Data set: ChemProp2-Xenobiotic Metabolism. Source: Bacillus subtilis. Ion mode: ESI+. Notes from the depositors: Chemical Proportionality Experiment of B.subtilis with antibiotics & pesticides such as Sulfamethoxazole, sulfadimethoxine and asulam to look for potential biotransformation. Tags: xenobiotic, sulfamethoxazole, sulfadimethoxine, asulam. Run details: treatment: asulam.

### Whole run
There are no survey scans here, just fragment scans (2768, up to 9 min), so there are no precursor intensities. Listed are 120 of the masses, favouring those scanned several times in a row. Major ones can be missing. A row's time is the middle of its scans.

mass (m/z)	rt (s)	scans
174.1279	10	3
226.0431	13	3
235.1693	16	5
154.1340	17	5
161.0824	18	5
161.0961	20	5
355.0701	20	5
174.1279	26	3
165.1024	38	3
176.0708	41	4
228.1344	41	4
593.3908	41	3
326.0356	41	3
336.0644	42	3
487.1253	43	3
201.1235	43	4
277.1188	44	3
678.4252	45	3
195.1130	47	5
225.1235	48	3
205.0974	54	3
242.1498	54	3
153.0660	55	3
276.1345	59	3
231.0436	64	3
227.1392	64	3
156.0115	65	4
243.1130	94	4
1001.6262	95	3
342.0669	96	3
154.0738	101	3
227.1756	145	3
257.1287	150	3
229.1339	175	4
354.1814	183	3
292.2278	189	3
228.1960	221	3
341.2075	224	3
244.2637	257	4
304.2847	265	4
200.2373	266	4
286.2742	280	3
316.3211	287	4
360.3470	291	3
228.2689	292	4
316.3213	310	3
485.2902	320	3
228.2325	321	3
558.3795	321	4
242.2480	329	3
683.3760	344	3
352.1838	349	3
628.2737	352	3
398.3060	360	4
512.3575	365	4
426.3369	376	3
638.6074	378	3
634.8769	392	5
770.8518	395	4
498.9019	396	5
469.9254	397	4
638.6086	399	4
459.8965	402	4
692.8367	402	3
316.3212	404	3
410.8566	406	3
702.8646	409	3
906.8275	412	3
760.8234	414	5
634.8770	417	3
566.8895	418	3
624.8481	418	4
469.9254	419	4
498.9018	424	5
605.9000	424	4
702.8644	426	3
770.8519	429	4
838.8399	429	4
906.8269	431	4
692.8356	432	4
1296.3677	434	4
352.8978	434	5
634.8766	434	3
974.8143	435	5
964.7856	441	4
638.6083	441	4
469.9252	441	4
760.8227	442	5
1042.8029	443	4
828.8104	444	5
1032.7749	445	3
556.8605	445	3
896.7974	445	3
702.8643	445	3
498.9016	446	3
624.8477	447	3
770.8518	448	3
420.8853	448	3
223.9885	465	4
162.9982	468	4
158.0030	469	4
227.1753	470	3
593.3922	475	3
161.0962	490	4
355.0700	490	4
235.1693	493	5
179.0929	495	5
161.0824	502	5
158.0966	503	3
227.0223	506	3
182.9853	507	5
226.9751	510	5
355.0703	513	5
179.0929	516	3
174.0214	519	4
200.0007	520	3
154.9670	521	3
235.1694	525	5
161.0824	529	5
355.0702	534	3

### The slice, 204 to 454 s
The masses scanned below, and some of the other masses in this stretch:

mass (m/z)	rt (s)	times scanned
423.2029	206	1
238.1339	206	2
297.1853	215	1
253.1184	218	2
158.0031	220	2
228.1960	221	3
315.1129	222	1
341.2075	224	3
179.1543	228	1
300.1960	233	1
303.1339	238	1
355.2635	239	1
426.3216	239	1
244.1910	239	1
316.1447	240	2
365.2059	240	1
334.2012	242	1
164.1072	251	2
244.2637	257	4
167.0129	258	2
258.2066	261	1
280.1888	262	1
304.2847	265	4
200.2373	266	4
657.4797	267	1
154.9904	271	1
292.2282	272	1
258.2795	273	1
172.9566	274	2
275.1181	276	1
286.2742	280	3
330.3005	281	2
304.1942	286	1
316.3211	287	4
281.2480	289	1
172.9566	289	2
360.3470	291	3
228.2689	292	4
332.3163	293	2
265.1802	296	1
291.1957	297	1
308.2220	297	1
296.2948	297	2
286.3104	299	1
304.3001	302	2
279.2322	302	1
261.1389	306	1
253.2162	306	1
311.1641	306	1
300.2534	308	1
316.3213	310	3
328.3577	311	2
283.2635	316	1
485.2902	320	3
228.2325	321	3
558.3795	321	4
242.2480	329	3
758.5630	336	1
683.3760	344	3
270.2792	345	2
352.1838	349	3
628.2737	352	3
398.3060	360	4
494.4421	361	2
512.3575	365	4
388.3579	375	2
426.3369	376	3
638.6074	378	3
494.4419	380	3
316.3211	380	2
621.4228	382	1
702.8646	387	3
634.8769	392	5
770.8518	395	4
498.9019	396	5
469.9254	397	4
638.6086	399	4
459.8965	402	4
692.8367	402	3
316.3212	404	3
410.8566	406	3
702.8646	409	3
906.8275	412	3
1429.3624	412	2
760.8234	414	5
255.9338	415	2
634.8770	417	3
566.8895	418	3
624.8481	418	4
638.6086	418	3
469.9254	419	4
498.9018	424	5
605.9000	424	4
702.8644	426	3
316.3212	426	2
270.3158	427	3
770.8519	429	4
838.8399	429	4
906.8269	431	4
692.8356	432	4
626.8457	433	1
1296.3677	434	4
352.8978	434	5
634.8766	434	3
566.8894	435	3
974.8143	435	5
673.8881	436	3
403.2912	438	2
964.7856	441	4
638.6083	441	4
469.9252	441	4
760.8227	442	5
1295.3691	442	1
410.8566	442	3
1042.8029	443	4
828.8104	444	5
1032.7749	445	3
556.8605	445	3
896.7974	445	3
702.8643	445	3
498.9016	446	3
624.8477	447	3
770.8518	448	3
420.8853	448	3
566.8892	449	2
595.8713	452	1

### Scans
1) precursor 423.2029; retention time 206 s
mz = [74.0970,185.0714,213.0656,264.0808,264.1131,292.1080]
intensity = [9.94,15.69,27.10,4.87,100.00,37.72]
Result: C23H27N4O4+; most likely C23H26N4O4 as [M+H]+. No structure assigned.
Annotated peaks:
  74.0970 C4H12N+
  185.0714 C11H9N2O+
  213.0656 C12H9N2O2+
  264.1131 C16H14N3O+ loss of C7H13NO3
  292.1080 C17H14N3O2+ loss of C6H13NO2

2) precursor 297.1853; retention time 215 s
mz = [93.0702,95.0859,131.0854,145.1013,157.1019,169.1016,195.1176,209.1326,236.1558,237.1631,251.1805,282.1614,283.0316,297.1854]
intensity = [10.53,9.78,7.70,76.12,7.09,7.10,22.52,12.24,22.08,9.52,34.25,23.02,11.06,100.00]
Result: The ion is C20H25O2+. Likely class: Prenol lipids.
Annotated peaks:
  93.0702 C7H9+
  95.0859 C7H11+
  131.0854 C10H11+ loss of C10H14O2
  145.1013 C11H13+ loss of C9H12O2
  157.1019 C12H13+ loss of C8H12O2
  169.1016 C13H13+ loss of C7H12O2
  195.1176 C15H15+ loss of C5H10O2
  209.1326 C16H17+ loss of C4H8O2
  236.1558 C18H20+•
  251.1805 C19H23+ loss of CH2O2
  282.1614 C19H22O2+•
  297.1854 C20H25O2+ (precursor)

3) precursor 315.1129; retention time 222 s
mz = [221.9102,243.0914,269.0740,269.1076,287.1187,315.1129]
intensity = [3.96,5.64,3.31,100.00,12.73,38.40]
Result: C20H15N2O2+; most likely C20H14N2O2 as [M+H]+. No structure assigned.
Structure candidates for C20H14N2O2 [M+H]+, most likely first:
  O=C(O)c1cc2c([nH]c3ccccc32)c(C=Cc2ccccc2)n1: 0.49
  C=C(c1ccccc1)c1nc(C(=O)O)cc2c1[nH]c1ccccc12: 0.07
  none of these: 0.44
Annotated peaks:
  243.0914 C17H11N2+ loss of C3H4O2
  269.1076 C19H13N2+ loss of CH2O2
  287.1187 C19H15N2O+ loss of CO
  315.1129 C20H15N2O2+ (precursor)

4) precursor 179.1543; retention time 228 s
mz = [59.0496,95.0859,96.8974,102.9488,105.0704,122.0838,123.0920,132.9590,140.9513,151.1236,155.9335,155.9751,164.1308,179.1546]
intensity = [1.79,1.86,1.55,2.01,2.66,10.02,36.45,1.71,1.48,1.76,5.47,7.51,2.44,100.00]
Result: Ion formula probably C11H19N2+. The call may need more than this one scan.
Structure candidates for C11H18N2 [M+H]+, most likely first:
  Cc1cnc(C)c(CCC(C)C)n1: 0.07
  2,5-Dimethyl-3-(2-methylbutyl)pyrazine, CCC(C)Cc1nc(C)cnc1C: 0.03
  none of these: 0.90
Annotated peaks:
  95.0859 C7H11+ loss of C4H8N2
  105.0704 C8H9+ loss of C3H10N2
  122.0838 C7H10N2+•
  123.0920 C7H11N2+ loss of C4H8
  151.1236 C9H15N2+ loss of C2H4
  179.1546 C11H19N2+ (precursor)

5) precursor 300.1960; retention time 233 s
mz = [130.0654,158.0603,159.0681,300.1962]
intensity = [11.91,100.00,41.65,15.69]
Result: The ion is C19H26NO2+.
Annotated peaks:
  130.0654 C9H8N+ loss of C10H18O2
  158.0603 C10H8NO+ loss of C9H18O
  159.0681 C10H9NO+•
  300.1962 C19H26NO2+ (precursor)

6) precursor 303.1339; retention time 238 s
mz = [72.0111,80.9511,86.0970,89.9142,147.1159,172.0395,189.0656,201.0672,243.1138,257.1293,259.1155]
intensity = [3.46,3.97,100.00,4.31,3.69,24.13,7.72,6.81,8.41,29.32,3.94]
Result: C16H19N2O4+; most likely C16H18N2O4 as [M+H]+. No structure assigned. Likely class: Carboxylic acids and derivatives.
Structure candidates for C16H18N2O4 [M+H]+, most likely first:
  CC(C)CC(NC(=O)C(C#N)=Cc1ccc(O)cc1)C(=O)O (in silico): 0.14
  CC(C)CC(N=Cc1nc(-c2ccccc2)oc1O)C(=O)O: 0.04
  CCC(C)C(NC(=O)C(C#N)=Cc1ccc(O)cc1)C(=O)O (in silico): 0.04
  none of these: 0.78
Annotated peaks:
  86.0970 C5H12N+
  172.0395 C10H6NO2+ loss of C6H13NO2
  189.0656 C10H9N2O2+ loss of C6H10O2
  201.0672 C11H9N2O2+ loss of C5H10O2
  243.1138 C14H15N2O2+ loss of C2H4O2
  257.1293 C15H17N2O2+ loss of CH2O2

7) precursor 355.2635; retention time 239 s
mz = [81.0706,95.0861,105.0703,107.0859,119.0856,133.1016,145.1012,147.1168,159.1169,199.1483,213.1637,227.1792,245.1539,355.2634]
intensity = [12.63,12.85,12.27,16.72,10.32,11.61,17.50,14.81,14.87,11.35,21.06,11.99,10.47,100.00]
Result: The ion is C24H35O2+. Possibly formed in the source.
Annotated peaks:
  81.0706 C6H9+
  95.0861 C7H11+
  105.0703 C8H9+
  107.0859 C8H11+
  119.0856 C9H11+
  133.1016 C10H13+
  145.1012 C11H13+
  147.1168 C11H15+
  159.1169 C12H15+ loss of C12H20O2
  199.1483 C15H19+ loss of C9H16O2
  213.1637 C16H21+ loss of C8H14O2
  227.1792 C17H23+ loss of C7H12O2
  245.1539 C16H21O2+ loss of C8H14
  355.2634 C24H35O2+ (precursor)

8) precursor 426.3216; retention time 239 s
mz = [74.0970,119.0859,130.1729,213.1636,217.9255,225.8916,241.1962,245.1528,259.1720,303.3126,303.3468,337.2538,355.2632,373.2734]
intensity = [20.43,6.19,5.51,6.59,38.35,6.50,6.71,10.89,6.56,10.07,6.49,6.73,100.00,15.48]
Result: The ion is C24H44NO5+.
Annotated peaks:
  119.0859 C9H11+
  213.1636 C16H21+
  337.2538 C24H33O+
  355.2632 C24H35O2+

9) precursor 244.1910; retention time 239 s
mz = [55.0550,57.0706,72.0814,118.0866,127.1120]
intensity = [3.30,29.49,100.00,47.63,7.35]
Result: C13H26NO3+; most likely C13H25NO3 as [M+H]+. No structure assigned.
Structure candidates for C13H25NO3 [M+H]+, most likely first:
  2-(octanoylamino)pentanoic acid, CCCCCCCC(=O)NC(CCC)C(=O)O: 0.43
  Val-C8:0, CCCCCCCC(=O)NC(C(=O)O)C(C)C: 0.11
  none of these: 0.46
Annotated peaks:
  57.0706 C4H9+ loss of C9H17NO3
  72.0814 C4H10N+ loss of C9H16O3
  118.0866 C5H12NO2+ loss of C8H14O
  127.1120 C8H15O+ loss of C5H11NO2

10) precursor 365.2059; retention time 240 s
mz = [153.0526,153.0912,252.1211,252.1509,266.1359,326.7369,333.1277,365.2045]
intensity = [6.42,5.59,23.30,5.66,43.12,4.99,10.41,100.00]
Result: C17H30N2NaO5+; most likely C17H30N2O5 as [M+Na]+. No structure assigned.
Structure candidates for C17H30N2O5 [M+Na]+, most likely first:
  CC(C)CC(=O)C(=O)NC(CC(C)C)C(=O)NC(C(=O)O)C(C)C (in silico): 0.10
  CCC(C)C(NC(=O)C(=O)CC(C)C)C(=O)NC(C(=O)O)C(C)C (in silico): 0.06
  none of these: 0.84
Annotated peaks:
  153.0526 C6H10NaO3+
  153.0912 C9H13O2+
  252.1211 C11H19NNaO4+ loss of C6H11NO
  266.1359 C12H21NNaO4+ loss of C5H9NO
  365.2045 C17H30N2NaO5+ (precursor)

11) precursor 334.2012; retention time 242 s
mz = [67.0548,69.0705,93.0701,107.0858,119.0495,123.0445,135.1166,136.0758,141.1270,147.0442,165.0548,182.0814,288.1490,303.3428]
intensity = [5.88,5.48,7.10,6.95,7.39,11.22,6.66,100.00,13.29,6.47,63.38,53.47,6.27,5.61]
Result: C19H28NO4+; most likely C19H27NO4 as [M+H]+. No structure assigned. Likely class: Carboxylic acids and derivatives.
Annotated peaks:
  67.0548 C5H7+
  69.0705 C5H9+
  93.0701 C7H9+
  107.0858 C8H11+
  119.0495 C8H7O+
  123.0445 C7H7O2+
  135.1166 C10H15+ loss of C9H13NO4
  136.0758 C8H10NO+ loss of C11H18O3
  141.1270 C9H17O+ loss of C10H11NO3
  147.0442 C9H7O2+ loss of C10H21NO2
  165.0548 C9H9O3+ loss of C10H19NO
  182.0814 C9H12NO3+ loss of C10H16O

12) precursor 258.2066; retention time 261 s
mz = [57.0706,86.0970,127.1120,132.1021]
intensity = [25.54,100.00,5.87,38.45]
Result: [M+H]+ of Leu-C8:0 (C14H27NO3); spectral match. CCCCCCCC(=O)NC(CC(C)C)C(=O)O No standard was run, so an isomer is possible.
Annotated peaks:
  57.0706 C4H9+
  86.0970 C5H12N+ loss of C9H16O3
  127.1120 C8H15O+ loss of C6H13NO2
  132.1021 C6H14NO2+ loss of C8H14O

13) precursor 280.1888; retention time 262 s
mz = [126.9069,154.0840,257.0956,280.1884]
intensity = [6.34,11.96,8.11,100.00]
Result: Comes out with scan 12, and together they fit one molecule, C14H27NO3, as [M+H]+ there and [M+Na]+ here. The ion is then C14H27NNaO3+.

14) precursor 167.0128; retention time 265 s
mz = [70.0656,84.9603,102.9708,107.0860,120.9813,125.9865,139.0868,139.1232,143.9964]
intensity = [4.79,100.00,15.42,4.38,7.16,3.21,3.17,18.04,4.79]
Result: Likely inorganic or metal-containing ion.

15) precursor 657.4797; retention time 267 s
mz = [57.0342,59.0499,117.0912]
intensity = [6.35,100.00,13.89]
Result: Best structure, with high confidence: PPG (11), CC(O)COC(C)COC(C)COC(C)COC(C)COC(C)COC(C)COC(C)COC(C)COC(C)COC(C)CO (C33H68O12, [M+H]+). Likely class: Organooxygen compounds.
Structure candidates for C33H68O12 [M+H]+, most likely first:
  PPG (11), CC(O)COC(C)COC(C)COC(C)COC(C)COC(C)COC(C)COC(C)COC(C)COC(C)COC(C)CO: 0.96
  none of these: 0.04
Annotated peaks:
  57.0342 C3H5O+
  59.0499 C3H7O+
  117.0912 C6H13O2+

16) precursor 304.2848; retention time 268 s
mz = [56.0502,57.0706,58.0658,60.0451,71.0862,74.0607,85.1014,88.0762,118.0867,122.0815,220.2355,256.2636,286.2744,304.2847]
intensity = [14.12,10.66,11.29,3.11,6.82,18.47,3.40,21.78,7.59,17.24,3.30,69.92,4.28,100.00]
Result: [M+H]+ of C17H37NO3; a weak lead is N,N-bis(2-hydroxyethyl)tridecan-1-amine oxide, CCCCCCCCCCCCC[N+]([O-])(CCO)CCO or something close to it.
Annotated peaks:
  56.0502 C3H6N+
  57.0706 C4H9+
  58.0658 C3H8N+
  60.0451 C2H6NO+
  71.0862 C5H11+
  74.0607 C3H8NO+
  85.1014 C6H13+
  88.0762 C4H10NO+
  118.0867 C5H12NO2+ loss of C12H26O
  122.0815 C4H12NO3+ loss of C13H26
  256.2636 C16H34NO+ loss of CH4O2
  286.2744 C17H36NO2+ loss of H2O
  304.2847 C17H38NO3+ (precursor)

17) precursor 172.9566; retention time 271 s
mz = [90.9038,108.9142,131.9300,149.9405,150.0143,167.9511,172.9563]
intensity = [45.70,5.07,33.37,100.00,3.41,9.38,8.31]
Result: Likely inorganic or metal-containing ion.

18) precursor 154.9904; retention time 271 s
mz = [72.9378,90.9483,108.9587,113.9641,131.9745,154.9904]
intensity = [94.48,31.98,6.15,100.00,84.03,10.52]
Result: Likely inorganic or metal-containing ion.

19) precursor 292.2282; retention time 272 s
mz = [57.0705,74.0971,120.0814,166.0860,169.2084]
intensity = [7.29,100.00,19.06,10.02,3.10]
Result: Ion formula probably C18H30NO2+.
Annotated peaks:
  57.0705 C4H9+
  74.0971 C4H12N+
  120.0814 C8H10N+ loss of C10H20O2
  166.0860 C9H12NO2+ loss of C9H18

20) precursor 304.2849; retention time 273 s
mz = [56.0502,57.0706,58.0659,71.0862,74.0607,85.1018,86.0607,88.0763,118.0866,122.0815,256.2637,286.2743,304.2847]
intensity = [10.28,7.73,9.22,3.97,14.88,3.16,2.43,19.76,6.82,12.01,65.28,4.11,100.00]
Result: [M+H]+ of C17H37NO3; a weak lead is N,N-bis(2-hydroxyethyl)tridecan-1-amine oxide, CCCCCCCCCCCCC[N+]([O-])(CCO)CCO or something close to it.
Annotated peaks:
  56.0502 C3H6N+
  57.0706 C4H9+
  58.0659 C3H8N+
  71.0862 C5H11+
  74.0607 C3H8NO+
  85.1018 C6H13+
  88.0763 C4H10NO+
  118.0866 C5H12NO2+ loss of C12H26O
  122.0815 C4H12NO3+ loss of C13H26
  256.2637 C16H34NO+ loss of CH4O2
  286.2743 C17H36NO2+ loss of H2O
  304.2847 C17H38NO3+ (precursor)

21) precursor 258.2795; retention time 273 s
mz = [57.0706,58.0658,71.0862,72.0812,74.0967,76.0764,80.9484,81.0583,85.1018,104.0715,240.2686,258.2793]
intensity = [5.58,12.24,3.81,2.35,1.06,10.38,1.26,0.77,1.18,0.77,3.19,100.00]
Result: C16H36NO+; most likely C16H35NO as [M+H]+. No structure assigned.
Annotated peaks:
  57.0706 C4H9+
  58.0658 C3H8N+
  71.0862 C5H11+ loss of C11H25NO
  72.0812 C4H10N+ loss of C12H26O
  74.0967 C4H12N+ loss of C12H24O
  76.0764 C3H10NO+ loss of C13H26
  85.1018 C6H13+ loss of C10H23NO
  240.2686 C16H34N+ loss of H2O
  258.2793 C16H36NO+ (precursor)

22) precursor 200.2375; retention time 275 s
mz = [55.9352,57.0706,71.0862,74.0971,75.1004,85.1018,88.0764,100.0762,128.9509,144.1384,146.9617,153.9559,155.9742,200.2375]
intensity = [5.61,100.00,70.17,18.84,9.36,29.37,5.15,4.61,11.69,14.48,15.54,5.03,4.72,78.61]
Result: Ion formula probably C13H30N+. The call may need more than this one scan.
Annotated peaks:
  57.0706 C4H9+ loss of C9H21N
  71.0862 C5H11+ loss of C8H19N
  74.0971 C4H12N+ loss of C9H18
  85.1018 C6H13+ loss of C7H17N
  200.2375 C13H30N+ (precursor)

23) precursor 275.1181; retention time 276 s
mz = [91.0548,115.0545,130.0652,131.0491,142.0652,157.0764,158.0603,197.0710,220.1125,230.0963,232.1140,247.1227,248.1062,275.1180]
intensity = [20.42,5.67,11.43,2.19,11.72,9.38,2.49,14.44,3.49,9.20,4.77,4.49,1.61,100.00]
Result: C18H15N2O+; most likely C18H14N2O as [M+H]+. No structure assigned.
Annotated peaks:
  91.0548 C7H7+ loss of C11H8N2O
  115.0545 C9H7+ loss of C9H8N2O
  130.0652 C9H8N+ loss of C9H7NO
  131.0491 C9H7O+ loss of C9H8N2
  142.0652 C10H8N+ loss of C8H7NO
  157.0764 C10H9N2+ loss of C8H6O
  158.0603 C10H8NO+ loss of C8H7N
  197.0710 C12H9N2O+ loss of C6H6
  220.1125 C16H14N+ loss of C2HNO
  230.0963 C17H12N+ loss of CH3NO
  247.1227 C17H15N2+ loss of CO
  275.1180 C18H15N2O+ (precursor)

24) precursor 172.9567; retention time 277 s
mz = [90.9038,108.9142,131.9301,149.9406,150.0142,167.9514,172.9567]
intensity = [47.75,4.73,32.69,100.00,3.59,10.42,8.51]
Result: Likely inorganic or metal-containing ion.

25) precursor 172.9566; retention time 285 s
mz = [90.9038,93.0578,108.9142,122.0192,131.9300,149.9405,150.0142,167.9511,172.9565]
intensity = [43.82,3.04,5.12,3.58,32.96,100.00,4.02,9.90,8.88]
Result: Likely inorganic or metal-containing ion.

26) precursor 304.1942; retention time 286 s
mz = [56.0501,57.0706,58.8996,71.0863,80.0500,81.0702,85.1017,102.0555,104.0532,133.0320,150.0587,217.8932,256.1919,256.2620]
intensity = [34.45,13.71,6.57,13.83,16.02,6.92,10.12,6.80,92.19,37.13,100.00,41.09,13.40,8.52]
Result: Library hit: C(=O)(O)C(CCSC)NC(=O)CCCCCCCCC; C15H29NO3S; [M+H]+.
Annotated peaks:
  56.0501 C3H6N+
  57.0706 C4H9+ from *CCCC
  71.0863 C5H11+ from *CCCCC
  81.0702 C6H9+
  85.1017 C6H13+ from *CCCCCC
  102.0555 C4H8NO2+
  104.0532 C4H10NS+
  133.0320 C5H9O2S+ from *C(CCSC)C(=O)O
  150.0587 C5H12NO2S+ from *NC(CCSC)C(=O)O
  256.1919 C14H26NO3+ loss of CH4S

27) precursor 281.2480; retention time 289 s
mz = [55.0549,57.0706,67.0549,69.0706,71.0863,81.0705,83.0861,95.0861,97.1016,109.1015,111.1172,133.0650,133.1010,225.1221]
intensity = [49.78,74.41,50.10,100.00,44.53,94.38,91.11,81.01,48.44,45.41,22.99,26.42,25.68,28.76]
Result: The ion is C18H33O2+.
Annotated peaks:
  55.0549 C4H7+
  57.0706 C4H9+
  67.0549 C5H7+
  69.0706 C5H9+
  71.0863 C5H11+
  81.0705 C6H9+
  83.0861 C6H11+ loss of C12H22O2
  95.0861 C7H11+ loss of C11H22O2
  97.1016 C7H13+ loss of C11H20O2
  109.1015 C8H13+ loss of C10H20O2
  111.1172 C8H15+ loss of C10H18O2
  133.1010 C10H13+

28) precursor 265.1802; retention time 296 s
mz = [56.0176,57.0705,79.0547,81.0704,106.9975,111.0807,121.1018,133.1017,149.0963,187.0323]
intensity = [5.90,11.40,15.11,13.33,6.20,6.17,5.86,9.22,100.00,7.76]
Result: The ion is C16H25O3+.
Annotated peaks:
  57.0705 C4H9+
  79.0547 C6H7+ loss of C10H18O3
  81.0704 C6H9+ loss of C10H16O3
  111.0807 C7H11O+ loss of C9H14O2
  121.1018 C9H13+ loss of C7H12O3
  133.1017 C10H13+ loss of C6H12O3
  149.0963 C10H13O+ loss of C6H12O2

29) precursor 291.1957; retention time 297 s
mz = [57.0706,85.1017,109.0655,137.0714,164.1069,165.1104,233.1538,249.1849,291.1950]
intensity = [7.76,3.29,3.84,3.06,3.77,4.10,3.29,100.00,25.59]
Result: The ion is C18H27O3+.
Annotated peaks:
  57.0706 C4H9+
  249.1849 C16H25O2+ loss of C2H2O
  291.1950 C18H27O3+ (precursor)

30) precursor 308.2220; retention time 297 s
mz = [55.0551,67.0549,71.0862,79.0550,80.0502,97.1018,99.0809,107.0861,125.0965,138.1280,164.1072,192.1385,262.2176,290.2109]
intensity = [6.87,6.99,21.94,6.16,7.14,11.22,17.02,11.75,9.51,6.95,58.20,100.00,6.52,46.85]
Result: C18H30NO3+; most likely C18H29NO3 as [M+H]+. No structure assigned.
Annotated peaks:
  55.0551 C4H7+
  67.0549 C5H7+
  71.0862 C5H11+
  79.0550 C6H7+
  80.0502 C5H6N+
  97.1018 C7H13+
  99.0809 C6H11O+
  107.0861 C8H11+
  125.0965 C8H13O+ loss of C10H17NO2
  138.1280 C9H16N+ loss of C9H14O3
  164.1072 C10H14NO+ loss of C8H16O2
  192.1385 C12H18NO+ loss of C6H12O2
  262.2176 C17H28NO+ loss of CH2O2

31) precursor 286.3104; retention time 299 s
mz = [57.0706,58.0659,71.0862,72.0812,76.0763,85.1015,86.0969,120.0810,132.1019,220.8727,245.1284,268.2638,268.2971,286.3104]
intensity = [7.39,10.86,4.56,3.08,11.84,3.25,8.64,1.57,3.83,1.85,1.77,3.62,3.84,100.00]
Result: C18H40NO+; most likely C18H39NO as [M+H]+. No structure assigned.
Structure candidates for C18H39NO [M+H]+, most likely first:
  1-(pentadecylamino)propan-2-ol, CCCCCCCCCCCCCCCNCC(C)O: 0.18
  CCCCCCCCCCCCCC(C)NCC(C)O (in silico): 0.03
  none of these: 0.79
Annotated peaks:
  57.0706 C4H9+
  58.0659 C3H8N+
  71.0862 C5H11+
  72.0812 C4H10N+
  76.0763 C3H10NO+
  85.1015 C6H13+
  86.0969 C5H12N+
  286.3104 C18H40NO+ (precursor)

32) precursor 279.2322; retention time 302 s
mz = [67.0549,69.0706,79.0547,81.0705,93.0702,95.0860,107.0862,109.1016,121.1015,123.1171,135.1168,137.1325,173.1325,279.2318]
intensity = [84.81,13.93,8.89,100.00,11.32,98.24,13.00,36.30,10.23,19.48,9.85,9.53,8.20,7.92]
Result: The ion is C18H31O2+. Likely class: Fatty Acyls.
Annotated peaks:
  67.0549 C5H7+
  69.0706 C5H9+
  79.0547 C6H7+
  81.0705 C6H9+ loss of C12H22O2
  93.0702 C7H9+ loss of C11H22O2
  95.0860 C7H11+ loss of C11H20O2
  107.0862 C8H11+ loss of C10H20O2
  109.1016 C8H13+ loss of C10H18O2
  121.1015 C9H13+ loss of C9H18O2
  123.1171 C9H15+ loss of C9H16O2
  135.1168 C10H15+ loss of C8H16O2
  137.1325 C10H17+ loss of C8H14O2
  279.2318 C18H31O2+ (precursor)

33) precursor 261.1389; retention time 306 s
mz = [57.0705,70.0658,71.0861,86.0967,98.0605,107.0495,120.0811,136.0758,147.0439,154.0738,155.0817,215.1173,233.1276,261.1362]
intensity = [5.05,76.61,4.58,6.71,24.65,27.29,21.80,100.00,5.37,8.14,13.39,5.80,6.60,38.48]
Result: Ion formula probably C18H17N2+. The call may need more than this one scan. Much of the strong signal is not assigned to this ion.

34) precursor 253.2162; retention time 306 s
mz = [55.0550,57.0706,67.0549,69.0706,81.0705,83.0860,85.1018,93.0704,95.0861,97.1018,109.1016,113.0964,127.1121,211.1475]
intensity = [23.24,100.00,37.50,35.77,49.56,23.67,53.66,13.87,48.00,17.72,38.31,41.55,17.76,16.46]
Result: The ion is C16H29O2+.
Annotated peaks:
  55.0550 C4H7+ loss of C12H22O2
  57.0706 C4H9+ loss of C12H20O2
  67.0549 C5H7+ loss of C11H22O2
  69.0706 C5H9+ loss of C11H20O2
  81.0705 C6H9+ loss of C10H20O2
  83.0860 C6H11+ loss of C10H18O2
  85.1018 C6H13+ loss of C10H16O2
  93.0704 C7H9+ loss of C9H20O2
  95.0861 C7H11+ loss of C9H18O2
  97.1018 C7H13+ loss of C9H16O2
  109.1016 C8H13+ loss of C8H16O2
  113.0964 C7H13O+ loss of C9H16O
  127.1121 C8H15O+ loss of C8H14O

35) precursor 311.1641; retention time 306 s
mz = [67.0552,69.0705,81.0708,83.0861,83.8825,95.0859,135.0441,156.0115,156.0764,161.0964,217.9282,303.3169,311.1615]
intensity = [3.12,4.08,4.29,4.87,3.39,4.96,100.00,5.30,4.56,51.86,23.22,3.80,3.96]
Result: Best structure, with high confidence: Avobenzone, COc1ccc(C(=O)CC(=O)c2ccc(C(C)(C)C)cc2)cc1 (C20H22O3, [M+H]+).
Structure candidates for C20H22O3 [M+H]+, most likely first:
  Avobenzone, COc1ccc(C(=O)CC(=O)c2ccc(C(C)(C)C)cc2)cc1: 0.92
  none of these: 0.08
Annotated peaks:
  69.0705 C5H9+
  81.0708 C6H9+
  83.0861 C6H11+
  95.0859 C7H11+
  135.0441 C8H7O2+ methylenedioxybenzyl or methoxybenzoyl
  161.0964 C11H13O+ from *C(=O)c1ccc(C(C)(C)C)cc1
  311.1615 C20H23O3+ (precursor)

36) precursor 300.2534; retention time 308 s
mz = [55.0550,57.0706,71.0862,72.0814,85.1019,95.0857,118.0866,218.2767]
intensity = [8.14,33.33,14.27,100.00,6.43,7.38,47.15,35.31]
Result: C17H34NO3+; most likely C17H33NO3 as [M+H]+. No structure assigned.
Structure candidates for C17H33NO3 [M+H]+, most likely first:
  2-(dodecanoylamino)pentanoic acid, CCCCCCCCCCCC(=O)NC(CCC)C(=O)O: 0.23
  Val-C12:0, CCCCCCCCCCCC(=O)NC(C(=O)O)C(C)C: 0.13
  none of these: 0.64
Annotated peaks:
  55.0550 C4H7+
  57.0706 C4H9+
  71.0862 C5H11+
  72.0814 C4H10N+
  85.1019 C6H13+
  95.0857 C7H11+
  118.0866 C5H12NO2+ loss of C12H22O

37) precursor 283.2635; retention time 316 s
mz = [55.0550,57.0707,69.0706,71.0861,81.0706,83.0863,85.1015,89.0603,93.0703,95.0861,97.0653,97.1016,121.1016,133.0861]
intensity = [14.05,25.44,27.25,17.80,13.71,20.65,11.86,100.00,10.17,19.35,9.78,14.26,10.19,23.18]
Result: A weak lead: FA 18:1, C18H34O2, [M+H]+.
Annotated peaks:
  55.0550 C4H7+
  57.0707 C4H9+
  69.0706 C5H9+
  71.0861 C5H11+
  81.0706 C6H9+
  83.0863 C6H11+
  85.1015 C6H13+ loss of C12H22O2
  93.0703 C7H9+
  95.0861 C7H11+ loss of C11H24O2
  97.0653 C6H9O+ loss of C12H26O
  97.1016 C7H13+ loss of C11H22O2
  121.1016 C9H13+

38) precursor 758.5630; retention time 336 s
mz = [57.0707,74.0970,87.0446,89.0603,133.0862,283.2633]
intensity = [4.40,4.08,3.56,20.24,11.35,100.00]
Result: [M+NH4]+ of C38H76O13; a weak lead is CCCCCCCCCCCCCCCC(=O)OCCOCCOCCOCCOCCOCCOCCOCCOCCOCCOCCO or something close to it.
Annotated peaks:
  57.0707 C4H9+
  89.0603 C4H9O2+
  133.0862 C6H13O3+
  283.2633 C18H35O2+

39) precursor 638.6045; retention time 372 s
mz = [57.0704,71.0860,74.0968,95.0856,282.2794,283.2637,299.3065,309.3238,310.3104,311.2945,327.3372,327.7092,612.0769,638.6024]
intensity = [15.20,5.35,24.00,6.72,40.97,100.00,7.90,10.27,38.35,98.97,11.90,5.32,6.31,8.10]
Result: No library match. No formula scored well. Low-mass fragments fit 95.0856 C7H11+, 74.0968 C4H12N+, 71.0860 C5H11+, 57.0704 C4H9+.

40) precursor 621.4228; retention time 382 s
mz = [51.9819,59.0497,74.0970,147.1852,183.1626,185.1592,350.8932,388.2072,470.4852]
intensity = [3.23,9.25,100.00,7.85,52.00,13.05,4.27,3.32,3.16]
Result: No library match. No formula scored well. Low-mass fragments fit 74.0970 C4H12N+, 59.0497 C3H7O+.

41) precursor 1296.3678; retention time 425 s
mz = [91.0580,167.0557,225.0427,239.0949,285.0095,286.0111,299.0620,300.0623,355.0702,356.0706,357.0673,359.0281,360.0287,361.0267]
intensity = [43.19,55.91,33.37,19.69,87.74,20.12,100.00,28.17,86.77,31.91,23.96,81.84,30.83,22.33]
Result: Likely siloxane background ion.

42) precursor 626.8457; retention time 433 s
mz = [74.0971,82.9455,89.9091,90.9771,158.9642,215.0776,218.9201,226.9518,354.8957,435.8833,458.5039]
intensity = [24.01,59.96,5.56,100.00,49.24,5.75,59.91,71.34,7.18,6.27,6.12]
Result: Likely inorganic or metal-containing ion.

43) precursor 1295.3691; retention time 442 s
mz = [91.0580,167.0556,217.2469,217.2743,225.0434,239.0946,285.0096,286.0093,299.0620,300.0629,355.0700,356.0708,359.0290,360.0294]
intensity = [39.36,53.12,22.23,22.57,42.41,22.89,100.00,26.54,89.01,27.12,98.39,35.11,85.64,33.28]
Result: Likely siloxane background ion.

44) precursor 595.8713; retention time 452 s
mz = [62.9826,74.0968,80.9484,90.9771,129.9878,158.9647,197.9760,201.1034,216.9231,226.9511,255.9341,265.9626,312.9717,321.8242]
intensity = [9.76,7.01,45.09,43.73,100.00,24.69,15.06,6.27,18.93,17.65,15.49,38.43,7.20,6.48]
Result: Likely inorganic or metal-containing ion.

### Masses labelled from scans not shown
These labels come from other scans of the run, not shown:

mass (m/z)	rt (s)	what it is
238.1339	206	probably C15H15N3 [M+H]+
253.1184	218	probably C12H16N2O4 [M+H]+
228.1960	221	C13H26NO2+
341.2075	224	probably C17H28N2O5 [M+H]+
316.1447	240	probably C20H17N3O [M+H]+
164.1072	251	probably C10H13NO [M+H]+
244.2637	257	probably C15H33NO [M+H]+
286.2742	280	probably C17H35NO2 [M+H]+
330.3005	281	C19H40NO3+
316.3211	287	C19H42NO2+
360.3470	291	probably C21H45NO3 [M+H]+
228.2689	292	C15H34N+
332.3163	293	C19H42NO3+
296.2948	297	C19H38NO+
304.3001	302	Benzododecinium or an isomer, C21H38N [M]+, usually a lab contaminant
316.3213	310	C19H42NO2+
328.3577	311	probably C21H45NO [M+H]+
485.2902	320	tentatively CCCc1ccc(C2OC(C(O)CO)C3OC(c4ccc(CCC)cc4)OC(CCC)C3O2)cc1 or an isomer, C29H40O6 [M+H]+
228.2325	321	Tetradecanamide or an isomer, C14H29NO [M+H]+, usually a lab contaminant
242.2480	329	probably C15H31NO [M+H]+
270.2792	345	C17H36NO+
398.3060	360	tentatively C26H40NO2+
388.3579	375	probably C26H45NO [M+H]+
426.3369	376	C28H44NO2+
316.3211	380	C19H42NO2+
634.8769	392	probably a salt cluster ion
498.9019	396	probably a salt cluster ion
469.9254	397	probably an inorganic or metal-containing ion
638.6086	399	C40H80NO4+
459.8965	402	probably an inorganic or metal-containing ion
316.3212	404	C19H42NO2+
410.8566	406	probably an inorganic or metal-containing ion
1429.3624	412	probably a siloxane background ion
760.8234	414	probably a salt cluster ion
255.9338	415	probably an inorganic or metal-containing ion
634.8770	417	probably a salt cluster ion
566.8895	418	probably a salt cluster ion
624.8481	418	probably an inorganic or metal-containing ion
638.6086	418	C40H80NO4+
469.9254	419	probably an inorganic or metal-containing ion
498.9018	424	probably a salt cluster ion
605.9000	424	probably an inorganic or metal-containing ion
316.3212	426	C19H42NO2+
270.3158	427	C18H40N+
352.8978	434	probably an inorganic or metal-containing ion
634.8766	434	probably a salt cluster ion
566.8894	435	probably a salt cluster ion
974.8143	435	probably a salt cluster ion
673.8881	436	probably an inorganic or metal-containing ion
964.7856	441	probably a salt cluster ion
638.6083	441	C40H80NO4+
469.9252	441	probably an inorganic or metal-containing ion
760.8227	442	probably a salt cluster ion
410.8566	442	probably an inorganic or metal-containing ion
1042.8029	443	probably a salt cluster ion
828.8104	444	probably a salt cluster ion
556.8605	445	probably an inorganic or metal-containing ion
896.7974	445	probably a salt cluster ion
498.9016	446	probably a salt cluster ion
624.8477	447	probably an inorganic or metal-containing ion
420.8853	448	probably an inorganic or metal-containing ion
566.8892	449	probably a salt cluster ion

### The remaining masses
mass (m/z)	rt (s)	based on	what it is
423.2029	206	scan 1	probably C23H26N4O4 [M+H]+
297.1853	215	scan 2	C20H25O2+
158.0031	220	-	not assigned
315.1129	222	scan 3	probably C20H14N2O2 [M+H]+
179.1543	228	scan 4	tentatively C11H19N2+
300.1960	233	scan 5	C19H26NO2+
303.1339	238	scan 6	probably C16H18N2O4 [M+H]+
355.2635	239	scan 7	C24H35O2+
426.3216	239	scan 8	C24H44NO5+
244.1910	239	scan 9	probably C13H25NO3 [M+H]+
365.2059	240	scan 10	probably C17H30N2O5 [M+Na]+
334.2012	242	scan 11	probably C19H27NO4 [M+H]+
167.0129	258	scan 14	probably an inorganic or metal-containing ion
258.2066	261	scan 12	putatively Leu-C8:0 or an isomer, C14H27NO3 [M+H]+
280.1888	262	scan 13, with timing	probably [M+Na]+ of the molecule that gives 258.2066 (putatively Leu-C8:0 or an isomer)
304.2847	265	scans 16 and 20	tentatively N,N-bis(2-hydroxyethyl)tridecan-1-amine oxide or an isomer, C17H37NO3 [M+H]+, usually a lab contaminant
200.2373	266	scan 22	tentatively C13H30N+
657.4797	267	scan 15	PPG (11), C33H68O12 [M+H]+, usually a lab contaminant
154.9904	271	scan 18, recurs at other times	probably an inorganic or metal-containing ion (perhaps background, or a peak's tail)
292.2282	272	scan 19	tentatively C18H30NO2+
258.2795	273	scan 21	probably C16H35NO [M+H]+
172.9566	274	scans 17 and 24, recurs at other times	probably an inorganic or metal-containing ion (perhaps background, or a peak's tail)
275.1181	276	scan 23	probably C18H14N2O [M+H]+
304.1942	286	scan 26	putatively CCCCCCCCCC(=O)NC(CCSC)C(=O)O, C15H29NO3S [M+H]+
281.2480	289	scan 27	C18H33O2+
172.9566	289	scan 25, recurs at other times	probably an inorganic or metal-containing ion (perhaps background, or a peak's tail)
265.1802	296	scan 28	C16H25O3+
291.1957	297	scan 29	C18H27O3+
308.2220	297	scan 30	probably C18H29NO3 [M+H]+
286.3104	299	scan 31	probably C18H39NO [M+H]+
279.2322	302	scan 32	C18H31O2+
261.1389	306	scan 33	tentatively C18H17N2+ (the spectrum may be mixed)
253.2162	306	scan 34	C16H29O2+
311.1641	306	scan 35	Avobenzone, C20H22O3 [M+H]+
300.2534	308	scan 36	probably C17H33NO3 [M+H]+
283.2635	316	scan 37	tentatively FA 18:1, C18H34O2 [M+H]+
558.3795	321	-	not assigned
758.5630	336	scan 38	tentatively CCCCCCCCCCCCCCCC(=O)OCCOCCOCCOCCOCCOCCOCCOCCOCCOCCOCCO or an isomer, C38H76O13 [M+NH4]+, usually a lab contaminant
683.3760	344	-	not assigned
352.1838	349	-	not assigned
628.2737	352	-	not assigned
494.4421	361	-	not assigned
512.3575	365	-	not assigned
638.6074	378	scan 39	not assigned
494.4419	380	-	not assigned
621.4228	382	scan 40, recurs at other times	not assigned (perhaps background, or a peak's tail)
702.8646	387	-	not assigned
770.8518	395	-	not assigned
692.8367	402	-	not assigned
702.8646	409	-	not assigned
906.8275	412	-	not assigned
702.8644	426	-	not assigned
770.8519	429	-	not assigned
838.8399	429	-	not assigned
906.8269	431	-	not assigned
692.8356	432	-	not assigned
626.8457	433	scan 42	probably an inorganic or metal-containing ion
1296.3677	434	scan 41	probably a siloxane background ion
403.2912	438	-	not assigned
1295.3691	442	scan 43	probably a siloxane background ion
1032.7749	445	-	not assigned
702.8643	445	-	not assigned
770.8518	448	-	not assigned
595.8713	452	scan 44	probably an inorganic or metal-containing ion

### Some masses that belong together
- At 261 s, 2 masses probably come from one molecule, putatively Leu-C8:0 or an isomer (C14H27NO3): 258.2066 [M+H]+ and 280.1888 [M+Na]+.